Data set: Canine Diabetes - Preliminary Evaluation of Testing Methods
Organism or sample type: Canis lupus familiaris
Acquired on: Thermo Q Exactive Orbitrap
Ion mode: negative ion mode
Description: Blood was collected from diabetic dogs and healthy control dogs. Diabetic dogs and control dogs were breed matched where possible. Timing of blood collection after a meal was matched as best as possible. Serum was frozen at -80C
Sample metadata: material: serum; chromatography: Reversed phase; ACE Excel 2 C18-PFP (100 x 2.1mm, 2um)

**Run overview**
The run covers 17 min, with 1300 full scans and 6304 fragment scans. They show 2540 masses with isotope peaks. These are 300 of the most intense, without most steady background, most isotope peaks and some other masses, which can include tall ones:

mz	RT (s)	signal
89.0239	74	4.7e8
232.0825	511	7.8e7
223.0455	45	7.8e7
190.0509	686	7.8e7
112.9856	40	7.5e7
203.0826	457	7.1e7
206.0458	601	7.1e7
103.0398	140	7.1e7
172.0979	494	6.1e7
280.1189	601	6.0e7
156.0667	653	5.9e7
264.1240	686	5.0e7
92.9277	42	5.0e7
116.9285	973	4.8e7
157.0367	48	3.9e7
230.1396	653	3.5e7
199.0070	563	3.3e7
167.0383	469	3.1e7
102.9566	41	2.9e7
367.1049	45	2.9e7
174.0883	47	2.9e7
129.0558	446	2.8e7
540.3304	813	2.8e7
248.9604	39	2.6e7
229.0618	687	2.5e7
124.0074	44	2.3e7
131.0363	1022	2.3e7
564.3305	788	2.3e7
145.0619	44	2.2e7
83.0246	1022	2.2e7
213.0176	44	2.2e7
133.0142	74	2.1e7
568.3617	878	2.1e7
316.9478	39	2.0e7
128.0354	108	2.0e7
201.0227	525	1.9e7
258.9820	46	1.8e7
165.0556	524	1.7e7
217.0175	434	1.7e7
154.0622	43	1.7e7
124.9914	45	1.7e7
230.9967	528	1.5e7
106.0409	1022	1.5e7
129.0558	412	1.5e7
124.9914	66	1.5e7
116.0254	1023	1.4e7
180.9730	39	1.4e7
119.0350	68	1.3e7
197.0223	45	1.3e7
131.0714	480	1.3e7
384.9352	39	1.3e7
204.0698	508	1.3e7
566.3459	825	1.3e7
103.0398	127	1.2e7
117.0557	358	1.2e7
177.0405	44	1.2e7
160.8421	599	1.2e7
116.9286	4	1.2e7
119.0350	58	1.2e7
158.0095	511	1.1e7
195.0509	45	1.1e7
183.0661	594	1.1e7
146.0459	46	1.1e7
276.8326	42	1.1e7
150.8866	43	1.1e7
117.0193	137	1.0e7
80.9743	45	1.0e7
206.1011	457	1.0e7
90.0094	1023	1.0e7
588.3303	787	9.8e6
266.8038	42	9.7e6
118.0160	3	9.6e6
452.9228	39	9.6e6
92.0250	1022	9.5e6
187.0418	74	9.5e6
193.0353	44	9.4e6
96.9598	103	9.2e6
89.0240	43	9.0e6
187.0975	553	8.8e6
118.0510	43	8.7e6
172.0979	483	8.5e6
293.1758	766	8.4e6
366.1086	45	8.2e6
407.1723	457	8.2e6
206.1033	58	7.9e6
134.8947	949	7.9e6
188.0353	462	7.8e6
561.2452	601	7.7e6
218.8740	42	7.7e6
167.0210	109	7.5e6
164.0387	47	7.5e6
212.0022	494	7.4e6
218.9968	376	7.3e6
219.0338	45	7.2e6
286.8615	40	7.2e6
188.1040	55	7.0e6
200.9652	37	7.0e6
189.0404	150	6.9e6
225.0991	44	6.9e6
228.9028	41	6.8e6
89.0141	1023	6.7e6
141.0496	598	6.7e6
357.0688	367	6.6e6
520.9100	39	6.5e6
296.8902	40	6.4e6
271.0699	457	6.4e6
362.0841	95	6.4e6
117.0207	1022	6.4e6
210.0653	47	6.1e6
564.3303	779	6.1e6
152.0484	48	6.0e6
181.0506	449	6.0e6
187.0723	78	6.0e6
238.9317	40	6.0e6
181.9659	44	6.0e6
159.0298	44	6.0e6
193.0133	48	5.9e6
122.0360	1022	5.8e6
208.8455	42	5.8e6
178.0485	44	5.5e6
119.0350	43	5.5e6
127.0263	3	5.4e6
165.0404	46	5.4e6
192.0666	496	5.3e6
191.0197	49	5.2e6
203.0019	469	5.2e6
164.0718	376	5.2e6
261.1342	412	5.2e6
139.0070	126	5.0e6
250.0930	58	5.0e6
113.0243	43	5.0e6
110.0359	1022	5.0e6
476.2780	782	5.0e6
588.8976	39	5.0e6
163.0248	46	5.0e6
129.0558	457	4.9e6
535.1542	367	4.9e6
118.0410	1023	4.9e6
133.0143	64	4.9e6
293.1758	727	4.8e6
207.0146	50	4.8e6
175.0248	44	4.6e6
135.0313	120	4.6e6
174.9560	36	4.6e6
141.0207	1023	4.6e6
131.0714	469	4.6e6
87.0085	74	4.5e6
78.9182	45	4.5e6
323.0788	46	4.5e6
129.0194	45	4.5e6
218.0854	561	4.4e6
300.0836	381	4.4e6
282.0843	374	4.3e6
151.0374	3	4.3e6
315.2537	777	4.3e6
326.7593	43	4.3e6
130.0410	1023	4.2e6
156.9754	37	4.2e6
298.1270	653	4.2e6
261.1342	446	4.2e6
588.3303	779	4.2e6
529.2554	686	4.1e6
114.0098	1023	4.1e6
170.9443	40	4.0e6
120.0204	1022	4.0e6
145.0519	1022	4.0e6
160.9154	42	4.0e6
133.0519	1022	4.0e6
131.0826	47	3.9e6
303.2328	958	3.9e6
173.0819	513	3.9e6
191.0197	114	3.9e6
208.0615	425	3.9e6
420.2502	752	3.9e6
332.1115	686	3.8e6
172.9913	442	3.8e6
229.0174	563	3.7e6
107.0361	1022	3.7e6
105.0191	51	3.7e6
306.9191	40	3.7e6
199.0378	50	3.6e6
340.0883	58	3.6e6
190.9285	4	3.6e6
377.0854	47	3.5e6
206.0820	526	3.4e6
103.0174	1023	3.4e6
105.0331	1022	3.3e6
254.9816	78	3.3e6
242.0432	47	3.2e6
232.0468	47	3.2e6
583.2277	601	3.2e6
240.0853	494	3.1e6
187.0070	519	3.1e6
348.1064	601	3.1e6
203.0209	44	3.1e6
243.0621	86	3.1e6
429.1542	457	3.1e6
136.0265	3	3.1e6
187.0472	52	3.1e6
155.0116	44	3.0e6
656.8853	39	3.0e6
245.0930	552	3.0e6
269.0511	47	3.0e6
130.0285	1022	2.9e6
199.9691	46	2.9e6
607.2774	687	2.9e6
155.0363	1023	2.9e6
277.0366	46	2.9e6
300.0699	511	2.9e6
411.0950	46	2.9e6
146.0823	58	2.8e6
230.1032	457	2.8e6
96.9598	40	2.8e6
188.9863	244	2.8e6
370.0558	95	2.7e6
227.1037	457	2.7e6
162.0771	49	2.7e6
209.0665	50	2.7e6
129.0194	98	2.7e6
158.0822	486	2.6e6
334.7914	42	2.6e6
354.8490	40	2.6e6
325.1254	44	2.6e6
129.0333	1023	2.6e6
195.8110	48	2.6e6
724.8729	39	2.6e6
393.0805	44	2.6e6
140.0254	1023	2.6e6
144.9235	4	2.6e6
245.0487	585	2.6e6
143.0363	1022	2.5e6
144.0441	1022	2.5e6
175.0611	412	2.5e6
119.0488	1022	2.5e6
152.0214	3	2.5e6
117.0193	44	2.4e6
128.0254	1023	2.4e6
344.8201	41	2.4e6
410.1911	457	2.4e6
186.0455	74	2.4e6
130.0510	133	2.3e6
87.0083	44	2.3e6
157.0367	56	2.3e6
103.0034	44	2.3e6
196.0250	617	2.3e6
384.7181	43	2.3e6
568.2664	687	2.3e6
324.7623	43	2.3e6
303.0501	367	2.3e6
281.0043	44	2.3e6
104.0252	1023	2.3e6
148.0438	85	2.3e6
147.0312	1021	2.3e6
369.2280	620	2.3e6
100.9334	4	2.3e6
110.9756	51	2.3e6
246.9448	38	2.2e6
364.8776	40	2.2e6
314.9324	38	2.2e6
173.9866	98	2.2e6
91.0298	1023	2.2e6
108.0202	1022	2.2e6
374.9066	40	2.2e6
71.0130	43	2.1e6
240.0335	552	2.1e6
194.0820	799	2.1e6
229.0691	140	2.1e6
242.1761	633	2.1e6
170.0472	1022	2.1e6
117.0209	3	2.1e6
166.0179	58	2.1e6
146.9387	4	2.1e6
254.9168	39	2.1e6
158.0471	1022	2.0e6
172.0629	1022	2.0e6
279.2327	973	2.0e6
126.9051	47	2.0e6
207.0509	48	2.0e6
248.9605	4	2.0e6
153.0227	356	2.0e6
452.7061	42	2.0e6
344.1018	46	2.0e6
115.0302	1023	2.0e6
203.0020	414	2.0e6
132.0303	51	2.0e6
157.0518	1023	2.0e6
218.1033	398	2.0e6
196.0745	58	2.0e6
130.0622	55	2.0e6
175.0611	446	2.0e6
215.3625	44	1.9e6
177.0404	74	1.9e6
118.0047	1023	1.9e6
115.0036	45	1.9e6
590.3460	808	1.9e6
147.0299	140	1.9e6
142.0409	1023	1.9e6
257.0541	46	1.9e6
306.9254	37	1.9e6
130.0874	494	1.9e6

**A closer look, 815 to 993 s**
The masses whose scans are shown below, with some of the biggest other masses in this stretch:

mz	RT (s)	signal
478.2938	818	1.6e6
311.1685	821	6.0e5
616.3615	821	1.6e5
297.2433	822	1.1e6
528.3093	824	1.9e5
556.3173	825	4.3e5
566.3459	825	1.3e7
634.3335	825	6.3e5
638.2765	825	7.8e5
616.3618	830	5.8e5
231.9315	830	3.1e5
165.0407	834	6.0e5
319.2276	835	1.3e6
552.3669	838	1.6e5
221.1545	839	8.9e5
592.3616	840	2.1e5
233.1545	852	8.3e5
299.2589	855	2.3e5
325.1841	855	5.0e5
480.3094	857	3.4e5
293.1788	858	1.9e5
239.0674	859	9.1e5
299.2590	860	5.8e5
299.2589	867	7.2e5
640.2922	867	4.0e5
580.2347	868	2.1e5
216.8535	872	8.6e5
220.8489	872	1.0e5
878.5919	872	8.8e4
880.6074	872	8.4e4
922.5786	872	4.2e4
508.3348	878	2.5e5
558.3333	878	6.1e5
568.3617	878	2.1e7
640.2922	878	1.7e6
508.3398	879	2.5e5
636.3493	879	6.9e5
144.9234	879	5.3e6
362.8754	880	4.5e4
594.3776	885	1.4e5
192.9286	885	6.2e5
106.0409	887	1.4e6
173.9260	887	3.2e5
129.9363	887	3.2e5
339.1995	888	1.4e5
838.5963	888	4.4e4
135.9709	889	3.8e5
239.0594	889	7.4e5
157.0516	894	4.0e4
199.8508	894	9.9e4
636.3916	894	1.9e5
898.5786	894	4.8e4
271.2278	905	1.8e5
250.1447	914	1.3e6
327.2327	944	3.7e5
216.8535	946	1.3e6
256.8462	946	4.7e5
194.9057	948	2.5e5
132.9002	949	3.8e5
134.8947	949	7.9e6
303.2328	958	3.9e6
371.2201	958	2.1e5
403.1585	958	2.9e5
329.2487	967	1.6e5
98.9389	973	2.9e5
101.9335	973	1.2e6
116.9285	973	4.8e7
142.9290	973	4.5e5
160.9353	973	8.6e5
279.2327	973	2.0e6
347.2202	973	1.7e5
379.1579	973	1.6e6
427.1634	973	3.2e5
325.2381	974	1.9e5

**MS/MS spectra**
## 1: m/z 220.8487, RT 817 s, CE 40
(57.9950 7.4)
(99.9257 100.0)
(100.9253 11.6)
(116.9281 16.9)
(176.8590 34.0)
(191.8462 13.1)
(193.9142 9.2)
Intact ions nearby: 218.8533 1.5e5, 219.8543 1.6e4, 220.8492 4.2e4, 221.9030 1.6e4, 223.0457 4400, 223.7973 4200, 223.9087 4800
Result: Likely inorganic or metal-containing ion.

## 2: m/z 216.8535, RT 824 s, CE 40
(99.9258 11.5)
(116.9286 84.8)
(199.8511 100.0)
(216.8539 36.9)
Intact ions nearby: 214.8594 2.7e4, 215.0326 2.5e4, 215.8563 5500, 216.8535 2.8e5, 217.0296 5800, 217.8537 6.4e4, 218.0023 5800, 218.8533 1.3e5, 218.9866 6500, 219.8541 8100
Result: Likely inorganic or metal-containing ion.

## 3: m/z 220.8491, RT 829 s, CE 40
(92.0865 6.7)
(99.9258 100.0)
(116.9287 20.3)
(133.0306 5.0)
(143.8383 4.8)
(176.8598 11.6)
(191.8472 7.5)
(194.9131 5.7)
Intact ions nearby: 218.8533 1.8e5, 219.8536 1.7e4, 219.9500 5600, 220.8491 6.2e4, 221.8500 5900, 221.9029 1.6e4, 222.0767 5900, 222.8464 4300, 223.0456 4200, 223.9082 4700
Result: Likely inorganic or metal-containing ion.

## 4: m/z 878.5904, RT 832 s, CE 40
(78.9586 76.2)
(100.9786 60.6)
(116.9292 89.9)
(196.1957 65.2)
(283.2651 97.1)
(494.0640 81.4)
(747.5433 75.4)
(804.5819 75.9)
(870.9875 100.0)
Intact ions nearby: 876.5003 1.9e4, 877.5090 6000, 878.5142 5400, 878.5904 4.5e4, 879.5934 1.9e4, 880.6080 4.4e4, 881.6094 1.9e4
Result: Best ion formula, uncertain: C47H86NNaO10P-. Another ion of the same compound would help confirm this.

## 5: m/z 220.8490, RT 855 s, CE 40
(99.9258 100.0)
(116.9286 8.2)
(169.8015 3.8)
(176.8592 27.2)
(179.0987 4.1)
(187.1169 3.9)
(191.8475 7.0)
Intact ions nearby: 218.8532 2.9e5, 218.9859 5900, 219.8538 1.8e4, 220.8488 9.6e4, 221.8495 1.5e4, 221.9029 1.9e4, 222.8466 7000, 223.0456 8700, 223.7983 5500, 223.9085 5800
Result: Likely inorganic or metal-containing ion.

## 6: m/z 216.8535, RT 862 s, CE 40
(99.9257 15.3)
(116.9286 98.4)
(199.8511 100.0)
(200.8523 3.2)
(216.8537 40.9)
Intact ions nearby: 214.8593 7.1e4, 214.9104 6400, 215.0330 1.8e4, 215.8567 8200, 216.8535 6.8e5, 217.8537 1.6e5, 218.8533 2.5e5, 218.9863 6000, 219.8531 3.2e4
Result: Likely inorganic or metal-containing ion.

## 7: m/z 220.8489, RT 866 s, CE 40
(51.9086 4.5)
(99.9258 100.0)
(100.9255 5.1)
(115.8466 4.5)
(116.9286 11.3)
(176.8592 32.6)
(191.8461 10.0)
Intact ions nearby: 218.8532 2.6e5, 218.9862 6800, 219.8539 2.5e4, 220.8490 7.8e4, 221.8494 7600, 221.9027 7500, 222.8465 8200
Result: Likely inorganic or metal-containing ion.

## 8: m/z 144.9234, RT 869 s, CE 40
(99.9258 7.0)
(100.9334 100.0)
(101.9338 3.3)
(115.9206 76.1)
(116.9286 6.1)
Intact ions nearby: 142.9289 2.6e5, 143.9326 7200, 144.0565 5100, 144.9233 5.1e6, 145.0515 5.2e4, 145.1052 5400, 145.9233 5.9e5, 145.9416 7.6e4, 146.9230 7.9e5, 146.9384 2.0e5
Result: Likely inorganic or metal-containing ion.

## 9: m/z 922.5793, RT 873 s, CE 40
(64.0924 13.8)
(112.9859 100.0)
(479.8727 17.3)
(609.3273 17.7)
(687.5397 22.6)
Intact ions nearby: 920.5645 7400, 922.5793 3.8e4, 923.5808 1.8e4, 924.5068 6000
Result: Best ion formula, uncertain: C48H86NNaO12P-. Another ion of the same compound would help confirm this.
Fragment ions:
687.5397 = C37H76NaO9-
112.9859 = C2H2NaO4-

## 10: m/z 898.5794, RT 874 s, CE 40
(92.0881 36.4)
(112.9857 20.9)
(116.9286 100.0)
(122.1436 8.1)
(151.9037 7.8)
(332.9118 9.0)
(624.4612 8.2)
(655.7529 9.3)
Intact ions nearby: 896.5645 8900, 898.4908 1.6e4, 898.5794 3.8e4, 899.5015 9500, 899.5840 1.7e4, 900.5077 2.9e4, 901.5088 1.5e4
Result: Best ion formula, uncertain: C48H85NO12P-. Another ion of the same compound would help confirm this. Much of the strong signal is not assigned to this ion.

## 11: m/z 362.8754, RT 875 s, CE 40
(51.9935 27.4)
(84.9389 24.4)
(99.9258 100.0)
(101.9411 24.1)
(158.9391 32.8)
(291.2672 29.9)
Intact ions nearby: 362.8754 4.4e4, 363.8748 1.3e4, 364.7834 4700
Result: Likely inorganic or metal-containing ion.

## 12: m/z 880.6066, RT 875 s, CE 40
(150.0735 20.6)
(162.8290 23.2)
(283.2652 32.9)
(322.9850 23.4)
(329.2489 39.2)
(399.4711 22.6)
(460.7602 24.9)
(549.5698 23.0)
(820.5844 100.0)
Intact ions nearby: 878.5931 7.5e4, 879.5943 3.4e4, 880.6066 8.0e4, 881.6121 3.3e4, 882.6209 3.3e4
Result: Fragments are those of a phosphatidylcholine. Mass fits PC 18:0_22:5, C48H86NO8P, as [M+HCOO]-. Chain lengths come from the fragments; sn-positions and double-bond positions are open.
Fragment ions:
820.5844 = C47H83NO8P- (C2H4O2 lost)
329.2489 = C22H33O2-
283.2652 = C18H35O2-

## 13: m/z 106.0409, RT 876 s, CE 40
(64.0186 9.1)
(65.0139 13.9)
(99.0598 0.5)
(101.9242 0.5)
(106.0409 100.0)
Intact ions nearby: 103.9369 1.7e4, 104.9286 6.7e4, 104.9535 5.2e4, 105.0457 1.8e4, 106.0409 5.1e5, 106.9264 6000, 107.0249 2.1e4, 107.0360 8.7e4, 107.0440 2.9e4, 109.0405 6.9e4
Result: C5H4N3-; most likely C5H5N3 as [M-H]-. No structure assigned.
Fragment ions:
106.0409 = precursor
65.0139 = C3HN2- (C2H3N lost)
64.0186 = C4H2N- (CH2N2 lost)

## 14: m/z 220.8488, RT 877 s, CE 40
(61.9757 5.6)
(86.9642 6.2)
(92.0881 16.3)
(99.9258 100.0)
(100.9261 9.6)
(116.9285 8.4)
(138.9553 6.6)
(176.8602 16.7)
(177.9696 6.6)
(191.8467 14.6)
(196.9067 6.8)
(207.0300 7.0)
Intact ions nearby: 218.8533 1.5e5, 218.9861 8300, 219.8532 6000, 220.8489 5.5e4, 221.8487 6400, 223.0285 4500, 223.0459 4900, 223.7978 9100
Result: Likely inorganic or metal-containing ion.

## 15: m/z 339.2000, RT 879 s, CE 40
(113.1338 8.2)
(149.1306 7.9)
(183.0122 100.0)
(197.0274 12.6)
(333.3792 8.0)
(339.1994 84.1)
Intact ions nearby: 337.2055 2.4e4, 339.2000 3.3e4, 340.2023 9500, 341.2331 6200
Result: Best ion formula, uncertain: C19H31O3S-.
Fragment ions:
339.1994 = precursor
197.0274 = C9H9O3S-
183.0122 = C8H7O3S-
113.1338 = C8H17-
Candidates for C19H32O3S [M-H]-, with the chance of each:
0.14 4-tridecan-3-ylbenzenesulfonic acid, CCCCCCCCCCC(CC)c1ccc(S(=O)(=O)O)cc1
0.04 4-tridecylbenzenesulfonic acid, CCCCCCCCCCCCCc1ccc(S(=O)(=O)O)cc1
0.82 other

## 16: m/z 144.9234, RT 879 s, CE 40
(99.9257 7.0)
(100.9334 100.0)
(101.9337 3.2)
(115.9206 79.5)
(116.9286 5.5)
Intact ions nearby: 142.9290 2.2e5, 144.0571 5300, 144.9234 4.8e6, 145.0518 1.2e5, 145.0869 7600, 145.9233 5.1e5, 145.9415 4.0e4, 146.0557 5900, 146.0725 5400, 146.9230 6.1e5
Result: Likely inorganic or metal-containing ion.

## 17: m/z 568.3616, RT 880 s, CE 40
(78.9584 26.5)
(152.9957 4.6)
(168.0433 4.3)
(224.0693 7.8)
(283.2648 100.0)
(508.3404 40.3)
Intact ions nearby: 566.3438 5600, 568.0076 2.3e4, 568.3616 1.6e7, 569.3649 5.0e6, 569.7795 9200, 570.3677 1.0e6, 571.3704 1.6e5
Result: [M+HCOO]- of LPC 18:0, C26H54NO7P (rule-based lipid annotation). Branching and the place of the chain on the backbone are not determined.
Fragment ions:
508.3404 = C25H51NO7P- (C2H4O2 lost)
283.2648 = C18H35O2-
224.0693 = C7H15NO5P-
168.0433 = C4H11NO4P-
152.9957 = C3H6O5P-
78.9584 = O3P-

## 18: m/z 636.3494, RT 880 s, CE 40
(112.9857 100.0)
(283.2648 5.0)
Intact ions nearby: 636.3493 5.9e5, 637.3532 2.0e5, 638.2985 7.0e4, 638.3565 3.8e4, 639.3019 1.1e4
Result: Comes out with scan 17, and the two masses fit one molecule, C26H54NO7P, as [M+HCOO]- there and [M+HCOO+HCOONa]- here. The ion is then C28H56NNaO11P-.
Fragment ions:
283.2648 = C18H35O2-
112.9857 = C2H2NaO4-

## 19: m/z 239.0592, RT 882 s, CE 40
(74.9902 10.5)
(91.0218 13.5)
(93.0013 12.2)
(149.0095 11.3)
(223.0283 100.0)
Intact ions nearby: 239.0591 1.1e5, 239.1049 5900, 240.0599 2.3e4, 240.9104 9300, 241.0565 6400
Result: Precursor loses C6H10O4 to 93.0013. Tentative formulas, best first: C8H15O6S-, score 0.76. If C8H15O6S-: fragments: 223.0283 C7H11O6S-, 149.0095 C4H5O6-, 93.0013 C2H5O2S-, 91.0218 C3H7OS-, 74.9902 C2H3OS-. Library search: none.

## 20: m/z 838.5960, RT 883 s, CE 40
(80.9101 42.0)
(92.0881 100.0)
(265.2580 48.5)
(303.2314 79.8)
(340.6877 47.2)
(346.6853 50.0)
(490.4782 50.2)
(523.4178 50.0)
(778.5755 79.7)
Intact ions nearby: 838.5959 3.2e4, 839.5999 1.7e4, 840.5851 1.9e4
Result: Best ion formula, uncertain: C47H85NO9P-. Much of the strong signal is not assigned to this ion.

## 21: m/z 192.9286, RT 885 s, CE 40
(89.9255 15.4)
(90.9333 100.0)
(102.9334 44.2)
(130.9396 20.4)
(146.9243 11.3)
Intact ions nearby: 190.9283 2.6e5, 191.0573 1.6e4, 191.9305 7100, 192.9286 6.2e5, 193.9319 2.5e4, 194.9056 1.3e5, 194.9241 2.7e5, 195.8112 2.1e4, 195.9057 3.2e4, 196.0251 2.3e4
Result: Likely inorganic or metal-containing ion.

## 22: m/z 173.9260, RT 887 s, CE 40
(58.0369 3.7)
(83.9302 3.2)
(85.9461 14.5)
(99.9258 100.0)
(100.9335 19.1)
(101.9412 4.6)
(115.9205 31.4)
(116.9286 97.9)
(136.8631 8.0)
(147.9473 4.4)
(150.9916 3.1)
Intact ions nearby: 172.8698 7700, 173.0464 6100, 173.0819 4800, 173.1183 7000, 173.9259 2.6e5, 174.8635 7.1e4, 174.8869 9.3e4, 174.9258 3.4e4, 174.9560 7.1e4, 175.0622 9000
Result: Likely inorganic or metal-containing ion.

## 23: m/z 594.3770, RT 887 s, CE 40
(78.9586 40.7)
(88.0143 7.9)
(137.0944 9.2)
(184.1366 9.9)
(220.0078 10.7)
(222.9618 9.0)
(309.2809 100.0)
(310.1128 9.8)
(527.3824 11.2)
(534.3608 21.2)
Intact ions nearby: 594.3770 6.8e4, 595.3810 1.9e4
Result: Best ion formula, uncertain: C29H57NO9P-.
Fragment ions:
309.2809 = C20H37O2-
78.9586 = O3P-

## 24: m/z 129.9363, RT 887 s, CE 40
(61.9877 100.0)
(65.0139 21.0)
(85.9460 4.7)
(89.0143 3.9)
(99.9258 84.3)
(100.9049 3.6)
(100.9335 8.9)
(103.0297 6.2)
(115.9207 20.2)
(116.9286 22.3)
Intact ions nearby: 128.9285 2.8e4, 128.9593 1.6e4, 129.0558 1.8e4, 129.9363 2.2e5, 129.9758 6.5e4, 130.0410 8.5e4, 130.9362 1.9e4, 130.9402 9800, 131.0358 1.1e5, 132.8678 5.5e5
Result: Likely inorganic or metal-containing ion.

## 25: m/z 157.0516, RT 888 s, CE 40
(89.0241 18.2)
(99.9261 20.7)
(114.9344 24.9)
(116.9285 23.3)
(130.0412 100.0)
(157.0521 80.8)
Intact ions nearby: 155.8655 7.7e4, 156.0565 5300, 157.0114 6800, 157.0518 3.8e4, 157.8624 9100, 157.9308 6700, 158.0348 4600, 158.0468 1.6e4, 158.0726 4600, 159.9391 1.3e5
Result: Best ion formula, uncertain: C8H5N4-. A better scan would help confirm this.
Fragment ions:
157.0521 = precursor
130.0412 = C7H4N3- (HCN lost)
Candidates for C8H6N4 [M-H]-, with the chance of each:
0.06 [3-(cyanoamino)phenyl]cyanamide, N#CNc1cccc(NC#N)c1
0.04 [2-(cyanoamino)phenyl]cyanamide, N#CNc1ccccc1NC#N
0.90 other

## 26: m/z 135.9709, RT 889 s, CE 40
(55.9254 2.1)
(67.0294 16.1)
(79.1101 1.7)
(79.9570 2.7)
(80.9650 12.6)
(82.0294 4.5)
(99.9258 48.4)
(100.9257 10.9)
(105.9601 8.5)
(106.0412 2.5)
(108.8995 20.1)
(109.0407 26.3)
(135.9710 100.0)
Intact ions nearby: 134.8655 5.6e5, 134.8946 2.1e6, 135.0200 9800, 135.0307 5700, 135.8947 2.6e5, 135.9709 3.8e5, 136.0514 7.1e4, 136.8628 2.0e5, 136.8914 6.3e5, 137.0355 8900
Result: C2H2NO4S-; most likely C2H3NO4S as [M-H]-. No structure assigned.

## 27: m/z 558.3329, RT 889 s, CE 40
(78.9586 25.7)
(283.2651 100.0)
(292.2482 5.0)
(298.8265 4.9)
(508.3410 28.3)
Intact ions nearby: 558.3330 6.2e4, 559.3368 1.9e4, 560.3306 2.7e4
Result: Appears at about the same time as scan 17, and the two masses fit one molecule, C26H54NO7P, as [M+HCOO]- there and [M+Cl]- here. Likely the lipid LPC 18:0 (C26H54NO7P, [M+Cl]-). A better scan would help confirm this.
Fragment ions:
283.2651 = C18H35O2-

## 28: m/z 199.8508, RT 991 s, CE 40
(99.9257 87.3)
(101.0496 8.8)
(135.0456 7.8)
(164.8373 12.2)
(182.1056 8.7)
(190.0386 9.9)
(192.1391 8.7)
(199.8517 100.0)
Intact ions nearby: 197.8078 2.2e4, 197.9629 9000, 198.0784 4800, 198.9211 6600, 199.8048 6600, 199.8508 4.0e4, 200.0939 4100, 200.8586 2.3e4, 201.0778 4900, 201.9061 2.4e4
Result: Likely inorganic or metal-containing ion. A better scan would help confirm this.

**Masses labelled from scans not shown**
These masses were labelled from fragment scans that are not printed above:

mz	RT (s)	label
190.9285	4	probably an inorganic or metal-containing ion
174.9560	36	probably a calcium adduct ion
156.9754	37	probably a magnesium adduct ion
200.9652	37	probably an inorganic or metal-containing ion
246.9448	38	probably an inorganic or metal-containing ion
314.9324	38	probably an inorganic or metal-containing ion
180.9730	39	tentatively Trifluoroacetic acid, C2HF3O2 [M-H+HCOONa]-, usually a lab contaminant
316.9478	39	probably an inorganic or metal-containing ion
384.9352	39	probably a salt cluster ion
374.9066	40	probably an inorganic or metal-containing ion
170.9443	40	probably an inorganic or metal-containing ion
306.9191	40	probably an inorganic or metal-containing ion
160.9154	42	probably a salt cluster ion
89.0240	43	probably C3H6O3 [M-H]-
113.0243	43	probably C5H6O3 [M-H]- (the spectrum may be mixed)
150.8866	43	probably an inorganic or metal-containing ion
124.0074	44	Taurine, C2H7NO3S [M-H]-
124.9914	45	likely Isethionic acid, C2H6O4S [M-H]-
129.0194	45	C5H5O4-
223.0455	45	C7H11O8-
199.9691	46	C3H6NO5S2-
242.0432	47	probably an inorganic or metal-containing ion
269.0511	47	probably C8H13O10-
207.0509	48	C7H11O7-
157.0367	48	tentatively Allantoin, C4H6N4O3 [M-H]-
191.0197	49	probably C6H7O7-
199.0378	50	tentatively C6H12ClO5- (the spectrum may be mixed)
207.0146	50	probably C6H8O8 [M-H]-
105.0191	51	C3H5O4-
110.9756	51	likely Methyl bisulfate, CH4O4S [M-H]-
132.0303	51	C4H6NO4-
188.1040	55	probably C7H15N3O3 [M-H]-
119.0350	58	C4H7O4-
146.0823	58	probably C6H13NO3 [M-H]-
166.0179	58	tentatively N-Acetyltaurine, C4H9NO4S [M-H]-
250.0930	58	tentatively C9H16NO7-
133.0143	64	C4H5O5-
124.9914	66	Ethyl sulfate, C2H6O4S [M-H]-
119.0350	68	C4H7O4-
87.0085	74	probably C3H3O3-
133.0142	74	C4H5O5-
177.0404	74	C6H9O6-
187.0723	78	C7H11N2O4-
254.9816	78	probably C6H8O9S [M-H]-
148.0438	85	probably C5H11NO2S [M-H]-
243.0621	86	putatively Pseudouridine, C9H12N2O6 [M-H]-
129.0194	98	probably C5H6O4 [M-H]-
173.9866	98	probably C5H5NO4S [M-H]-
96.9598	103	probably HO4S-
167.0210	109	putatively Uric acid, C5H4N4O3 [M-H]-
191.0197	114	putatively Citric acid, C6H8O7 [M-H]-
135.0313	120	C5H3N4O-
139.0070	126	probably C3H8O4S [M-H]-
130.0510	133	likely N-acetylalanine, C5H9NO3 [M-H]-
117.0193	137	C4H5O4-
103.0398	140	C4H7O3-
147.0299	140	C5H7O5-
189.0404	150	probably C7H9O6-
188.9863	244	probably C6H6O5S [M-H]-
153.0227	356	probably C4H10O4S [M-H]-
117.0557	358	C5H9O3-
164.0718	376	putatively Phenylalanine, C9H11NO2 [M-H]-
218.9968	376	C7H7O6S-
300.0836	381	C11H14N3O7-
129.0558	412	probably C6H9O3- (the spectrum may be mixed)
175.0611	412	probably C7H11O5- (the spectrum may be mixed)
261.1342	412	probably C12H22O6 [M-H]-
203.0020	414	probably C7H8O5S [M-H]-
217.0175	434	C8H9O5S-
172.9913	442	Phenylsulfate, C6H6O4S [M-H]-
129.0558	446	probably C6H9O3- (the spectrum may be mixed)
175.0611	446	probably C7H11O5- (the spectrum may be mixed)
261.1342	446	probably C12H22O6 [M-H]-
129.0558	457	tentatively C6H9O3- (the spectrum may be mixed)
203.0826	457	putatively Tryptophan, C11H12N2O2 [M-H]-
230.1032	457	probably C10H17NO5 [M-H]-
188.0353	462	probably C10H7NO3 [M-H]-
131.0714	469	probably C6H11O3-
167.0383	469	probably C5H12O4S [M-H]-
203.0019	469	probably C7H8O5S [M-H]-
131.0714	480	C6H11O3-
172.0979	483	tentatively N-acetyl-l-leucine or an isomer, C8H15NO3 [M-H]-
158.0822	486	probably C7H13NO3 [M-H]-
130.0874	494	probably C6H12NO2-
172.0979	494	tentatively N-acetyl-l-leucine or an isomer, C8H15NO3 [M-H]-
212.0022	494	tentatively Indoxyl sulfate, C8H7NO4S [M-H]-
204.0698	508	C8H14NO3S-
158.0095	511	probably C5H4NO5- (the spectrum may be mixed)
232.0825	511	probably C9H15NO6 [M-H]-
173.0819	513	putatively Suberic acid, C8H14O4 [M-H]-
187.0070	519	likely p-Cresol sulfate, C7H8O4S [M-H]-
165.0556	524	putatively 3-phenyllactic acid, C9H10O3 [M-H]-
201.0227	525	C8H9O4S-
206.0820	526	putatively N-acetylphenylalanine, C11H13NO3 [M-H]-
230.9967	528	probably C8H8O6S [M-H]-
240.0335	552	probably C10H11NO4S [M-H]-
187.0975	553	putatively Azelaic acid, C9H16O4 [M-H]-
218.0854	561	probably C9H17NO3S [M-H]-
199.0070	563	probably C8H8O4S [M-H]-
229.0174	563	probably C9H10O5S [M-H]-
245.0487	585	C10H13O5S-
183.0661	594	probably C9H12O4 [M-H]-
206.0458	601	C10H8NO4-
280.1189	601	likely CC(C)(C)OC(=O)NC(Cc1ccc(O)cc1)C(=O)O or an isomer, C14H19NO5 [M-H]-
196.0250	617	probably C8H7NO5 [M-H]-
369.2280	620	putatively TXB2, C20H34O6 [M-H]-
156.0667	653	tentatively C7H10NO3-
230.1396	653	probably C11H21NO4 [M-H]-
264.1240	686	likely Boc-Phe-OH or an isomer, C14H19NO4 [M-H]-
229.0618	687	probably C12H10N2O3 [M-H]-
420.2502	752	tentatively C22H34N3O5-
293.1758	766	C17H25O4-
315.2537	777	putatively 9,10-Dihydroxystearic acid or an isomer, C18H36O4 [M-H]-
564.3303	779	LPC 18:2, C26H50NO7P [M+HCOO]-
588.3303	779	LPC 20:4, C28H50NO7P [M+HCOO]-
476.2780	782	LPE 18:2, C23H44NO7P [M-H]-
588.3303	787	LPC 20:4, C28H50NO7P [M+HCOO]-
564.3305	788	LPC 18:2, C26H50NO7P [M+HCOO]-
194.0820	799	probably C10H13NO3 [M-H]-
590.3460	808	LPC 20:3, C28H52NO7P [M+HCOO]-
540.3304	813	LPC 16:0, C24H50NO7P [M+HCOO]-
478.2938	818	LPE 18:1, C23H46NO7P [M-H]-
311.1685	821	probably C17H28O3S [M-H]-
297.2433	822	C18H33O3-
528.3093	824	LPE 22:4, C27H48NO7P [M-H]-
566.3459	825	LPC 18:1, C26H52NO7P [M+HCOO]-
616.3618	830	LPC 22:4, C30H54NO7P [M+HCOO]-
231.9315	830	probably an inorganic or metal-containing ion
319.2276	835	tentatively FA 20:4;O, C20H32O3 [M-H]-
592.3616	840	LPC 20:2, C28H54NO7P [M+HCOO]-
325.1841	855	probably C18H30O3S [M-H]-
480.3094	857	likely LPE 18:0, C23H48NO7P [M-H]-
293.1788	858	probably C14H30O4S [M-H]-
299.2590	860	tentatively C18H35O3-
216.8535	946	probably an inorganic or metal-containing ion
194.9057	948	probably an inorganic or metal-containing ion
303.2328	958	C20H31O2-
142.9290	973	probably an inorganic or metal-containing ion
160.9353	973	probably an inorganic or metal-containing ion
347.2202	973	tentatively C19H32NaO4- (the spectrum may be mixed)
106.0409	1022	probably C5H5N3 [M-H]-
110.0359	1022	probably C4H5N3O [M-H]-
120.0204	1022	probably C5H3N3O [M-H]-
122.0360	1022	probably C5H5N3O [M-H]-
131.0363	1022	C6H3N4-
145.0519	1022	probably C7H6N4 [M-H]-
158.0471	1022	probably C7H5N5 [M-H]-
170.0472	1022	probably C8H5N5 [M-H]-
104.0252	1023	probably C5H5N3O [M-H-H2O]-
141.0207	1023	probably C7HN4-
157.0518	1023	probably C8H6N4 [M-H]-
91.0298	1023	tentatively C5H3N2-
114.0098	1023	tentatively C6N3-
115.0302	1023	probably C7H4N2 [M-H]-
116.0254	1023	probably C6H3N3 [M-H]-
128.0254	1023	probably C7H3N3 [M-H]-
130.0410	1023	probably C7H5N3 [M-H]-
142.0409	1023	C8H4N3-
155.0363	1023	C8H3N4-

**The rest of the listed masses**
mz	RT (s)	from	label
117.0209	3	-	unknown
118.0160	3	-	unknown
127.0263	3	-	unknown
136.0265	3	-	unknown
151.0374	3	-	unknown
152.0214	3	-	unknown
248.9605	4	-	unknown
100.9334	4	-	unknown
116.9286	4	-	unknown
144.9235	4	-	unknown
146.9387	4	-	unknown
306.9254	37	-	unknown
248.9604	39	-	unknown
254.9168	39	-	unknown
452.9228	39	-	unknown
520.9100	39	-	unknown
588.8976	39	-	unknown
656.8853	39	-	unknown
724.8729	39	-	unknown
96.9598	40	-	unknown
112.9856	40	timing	probably [M-H]- of the molecule that gives 180.9730 (tentatively Trifluoroacetic acid), usually a lab contaminant
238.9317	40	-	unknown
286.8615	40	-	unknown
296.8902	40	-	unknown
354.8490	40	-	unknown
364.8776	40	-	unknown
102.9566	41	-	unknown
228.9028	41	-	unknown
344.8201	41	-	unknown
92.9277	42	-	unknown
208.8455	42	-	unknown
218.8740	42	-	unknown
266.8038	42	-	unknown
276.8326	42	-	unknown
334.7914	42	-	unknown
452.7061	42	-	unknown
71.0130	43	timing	probably [M-H-H2O]- of the molecule that gives 89.0240 (C3H6O3)
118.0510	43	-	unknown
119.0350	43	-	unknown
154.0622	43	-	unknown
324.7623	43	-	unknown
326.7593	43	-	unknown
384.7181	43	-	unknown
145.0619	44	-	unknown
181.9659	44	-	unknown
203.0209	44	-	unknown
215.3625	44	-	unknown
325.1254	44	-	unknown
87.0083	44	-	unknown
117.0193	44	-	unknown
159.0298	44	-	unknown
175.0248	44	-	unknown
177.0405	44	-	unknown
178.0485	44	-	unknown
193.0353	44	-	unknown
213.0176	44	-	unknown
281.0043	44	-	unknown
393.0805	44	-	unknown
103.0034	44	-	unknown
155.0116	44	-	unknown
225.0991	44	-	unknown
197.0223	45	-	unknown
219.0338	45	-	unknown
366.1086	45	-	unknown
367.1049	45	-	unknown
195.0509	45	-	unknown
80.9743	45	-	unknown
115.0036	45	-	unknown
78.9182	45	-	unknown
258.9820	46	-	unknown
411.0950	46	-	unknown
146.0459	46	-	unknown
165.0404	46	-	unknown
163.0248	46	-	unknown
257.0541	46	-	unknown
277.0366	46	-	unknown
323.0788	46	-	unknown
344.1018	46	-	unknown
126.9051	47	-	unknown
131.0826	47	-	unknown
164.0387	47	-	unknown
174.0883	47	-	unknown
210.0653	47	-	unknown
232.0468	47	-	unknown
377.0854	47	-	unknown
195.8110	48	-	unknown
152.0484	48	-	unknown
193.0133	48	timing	probably [M+Cl]- of the molecule that gives 157.0367 (tentatively Allantoin)
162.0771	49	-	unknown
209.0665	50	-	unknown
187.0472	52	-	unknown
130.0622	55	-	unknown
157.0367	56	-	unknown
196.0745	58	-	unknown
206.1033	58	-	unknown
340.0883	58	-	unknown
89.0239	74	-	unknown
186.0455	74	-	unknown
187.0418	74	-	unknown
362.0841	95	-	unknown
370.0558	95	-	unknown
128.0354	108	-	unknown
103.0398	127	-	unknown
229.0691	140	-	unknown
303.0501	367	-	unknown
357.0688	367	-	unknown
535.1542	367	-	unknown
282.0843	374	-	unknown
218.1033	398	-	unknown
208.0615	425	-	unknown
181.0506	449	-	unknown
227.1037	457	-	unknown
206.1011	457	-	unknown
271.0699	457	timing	probably [M-H+HCOONa]- of the molecule that gives 203.0826 (putatively Tryptophan)
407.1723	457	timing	probably [2M-H]- of the molecule that gives 203.0826 (putatively Tryptophan)
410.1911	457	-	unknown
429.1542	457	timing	probably [2M+Na-2H]- of the molecule that gives 203.0826 (putatively Tryptophan)
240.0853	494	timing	probably [M-H+HCOONa]- of the molecule that gives 172.0979 (tentatively N-acetyl-l-leucine or an isomer)
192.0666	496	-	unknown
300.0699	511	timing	probably [M-H+HCOONa]- of the molecule that gives 232.0825 (C9H15NO6)
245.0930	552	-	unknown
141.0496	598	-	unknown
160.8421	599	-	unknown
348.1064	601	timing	probably [M-H+HCOONa]- of the molecule that gives 280.1189 (likely CC(C)(C)OC(=O)NC(Cc1ccc(O)cc1)C(=O)O or an isomer)
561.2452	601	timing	probably [2M-H]- of the molecule that gives 280.1189 (likely CC(C)(C)OC(=O)NC(Cc1ccc(O)cc1)C(=O)O or an isomer)
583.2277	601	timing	probably [2M+Na-2H]- of the molecule that gives 280.1189 (likely CC(C)(C)OC(=O)NC(Cc1ccc(O)cc1)C(=O)O or an isomer)
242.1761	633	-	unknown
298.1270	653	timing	probably [M-H+HCOONa]- of the molecule that gives 230.1396 (C11H21NO4)
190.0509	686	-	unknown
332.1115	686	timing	probably [M-H+HCOONa]- of the molecule that gives 264.1240 (likely Boc-Phe-OH or an isomer)
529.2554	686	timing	probably [2M-H]- of the molecule that gives 264.1240 (likely Boc-Phe-OH or an isomer)
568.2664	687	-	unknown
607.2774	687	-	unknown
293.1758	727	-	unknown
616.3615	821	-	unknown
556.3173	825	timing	probably [M+Cl]- of the molecule that gives 566.3459 (LPC 18:1)
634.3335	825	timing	probably [M+HCOO+HCOONa]- of the molecule that gives 566.3459 (LPC 18:1)
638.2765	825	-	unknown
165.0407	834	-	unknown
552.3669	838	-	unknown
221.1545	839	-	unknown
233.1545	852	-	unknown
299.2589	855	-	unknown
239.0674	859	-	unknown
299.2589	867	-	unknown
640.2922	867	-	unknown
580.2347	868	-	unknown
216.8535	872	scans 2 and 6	probably an inorganic or metal-containing ion
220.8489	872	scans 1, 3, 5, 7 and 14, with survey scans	probably an isotope peak of 218.8533
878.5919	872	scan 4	tentatively C47H86NNaO10P-
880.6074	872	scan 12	PC 18:0_22:5, C48H86NO8P [M+HCOO]-
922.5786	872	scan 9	tentatively C48H86NNaO12P-
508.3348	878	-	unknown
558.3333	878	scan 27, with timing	probably [M+Cl]- of the molecule that gives 568.3617 (LPC 18:0)
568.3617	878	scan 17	LPC 18:0, C26H54NO7P [M+HCOO]-
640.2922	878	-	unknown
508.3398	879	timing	probably an in-source fragment of the molecule that gives 568.3617 (LPC 18:0)
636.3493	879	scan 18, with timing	probably [M+HCOO+HCOONa]- of the molecule that gives 568.3617 (LPC 18:0)
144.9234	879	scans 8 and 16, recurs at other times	probably an inorganic or metal-containing ion (perhaps background, or a peak's tail)
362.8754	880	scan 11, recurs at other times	probably an inorganic or metal-containing ion (perhaps background, or a peak's tail)
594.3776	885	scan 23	tentatively C29H57NO9P-
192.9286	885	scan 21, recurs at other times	probably an inorganic or metal-containing ion (perhaps background, or a peak's tail)
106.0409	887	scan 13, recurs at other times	probably C5H5N3 [M-H]- (perhaps background, or a peak's tail)
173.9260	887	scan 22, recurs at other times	probably an inorganic or metal-containing ion (perhaps background, or a peak's tail)
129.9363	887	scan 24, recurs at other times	probably an inorganic or metal-containing ion (perhaps background, or a peak's tail)
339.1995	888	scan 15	tentatively C19H31O3S-
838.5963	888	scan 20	tentatively C47H85NO9P- (the spectrum may be mixed)
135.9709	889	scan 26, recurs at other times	probably C2H3NO4S [M-H]- (perhaps background, or a peak's tail)
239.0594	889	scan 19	unknown
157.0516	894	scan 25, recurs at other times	tentatively C8H5N4- (perhaps background, or a peak's tail)
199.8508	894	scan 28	probably an inorganic or metal-containing ion
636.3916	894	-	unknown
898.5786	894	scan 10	tentatively C48H85NO12P- (the spectrum may be mixed)
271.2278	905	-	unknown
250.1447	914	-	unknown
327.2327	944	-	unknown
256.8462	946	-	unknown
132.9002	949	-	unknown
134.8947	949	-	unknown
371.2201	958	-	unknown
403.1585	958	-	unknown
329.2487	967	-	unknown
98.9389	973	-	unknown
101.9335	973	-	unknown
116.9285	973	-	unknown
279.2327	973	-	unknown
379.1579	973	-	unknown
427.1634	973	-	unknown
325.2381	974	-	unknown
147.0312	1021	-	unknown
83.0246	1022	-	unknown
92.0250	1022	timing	probably [M-H-H2O]- of the molecule that gives 110.0359 (C4H5N3O)
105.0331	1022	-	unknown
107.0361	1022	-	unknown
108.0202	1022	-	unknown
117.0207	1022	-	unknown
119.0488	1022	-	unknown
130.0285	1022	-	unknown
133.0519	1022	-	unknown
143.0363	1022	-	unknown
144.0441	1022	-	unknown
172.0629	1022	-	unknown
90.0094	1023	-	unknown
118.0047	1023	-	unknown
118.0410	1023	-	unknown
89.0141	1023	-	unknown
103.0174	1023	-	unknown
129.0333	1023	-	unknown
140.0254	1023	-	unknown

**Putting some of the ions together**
- At 39 s, 2 masses probably come from one molecule, tentatively Trifluoroacetic acid (C2HF3O2), usually a lab contaminant: 180.9730 [M-H+HCOONa]- and 112.9856 [M-H]-.
- At 43 s, 2 masses probably come from one molecule, C3H6O3: 89.0240 [M-H]- and 71.0130 [M-H-H2O]-.
- At 48 s, 2 masses probably come from one molecule, tentatively Allantoin (C4H6N4O3): 157.0367 [M-H]- and 193.0133 [M+Cl]-.
- At 457 s, 4 masses probably come from one molecule, putatively Tryptophan (C11H12N2O2): 203.0826 [M-H]-, 271.0699 [M-H+HCOONa]-, 407.1723 [2M-H]- and 429.1542 [2M+Na-2H]-.
- At 494 s, 2 masses probably come from one molecule, tentatively N-acetyl-l-leucine or an isomer (C8H15NO3): 172.0979 [M-H]- and 240.0853 [M-H+HCOONa]-.
- At 511 s, 2 masses probably come from one molecule, C9H15NO6: 232.0825 [M-H]- and 300.0699 [M-H+HCOONa]-.
- At 601 s, 4 masses probably come from one molecule, likely CC(C)(C)OC(=O)NC(Cc1ccc(O)cc1)C(=O)O or an isomer (C14H19NO5): 280.1189 [M-H]-, 348.1064 [M-H+HCOONa]-, 561.2452 [2M-H]- and 583.2277 [2M+Na-2H]-.
- At 653 s, 2 masses probably come from one molecule, C11H21NO4: 230.1396 [M-H]- and 298.1270 [M-H+HCOONa]-.
- At 686 s, 3 masses probably come from one molecule, likely Boc-Phe-OH or an isomer (C14H19NO4): 264.1240 [M-H]-, 332.1115 [M-H+HCOONa]- and 529.2554 [2M-H]-.
- At 825 s, 3 masses probably come from one molecule, LPC 18:1 (C26H52NO7P): 566.3459 [M+HCOO]-, 556.3173 [M+Cl]- and 634.3335 [M+HCOO+HCOONa]-.
- At 878 s, 4 masses probably come from one molecule, LPC 18:0 (C26H54NO7P): 568.3617 [M+HCOO]-, 558.3333 [M+Cl]-, 636.3493 [M+HCOO+HCOONa]- and 508.3398 fragment.
- At 1022 s, 2 masses probably come from one molecule, C4H5N3O: 110.0359 [M-H]- and 92.0250 [M-H-H2O]-.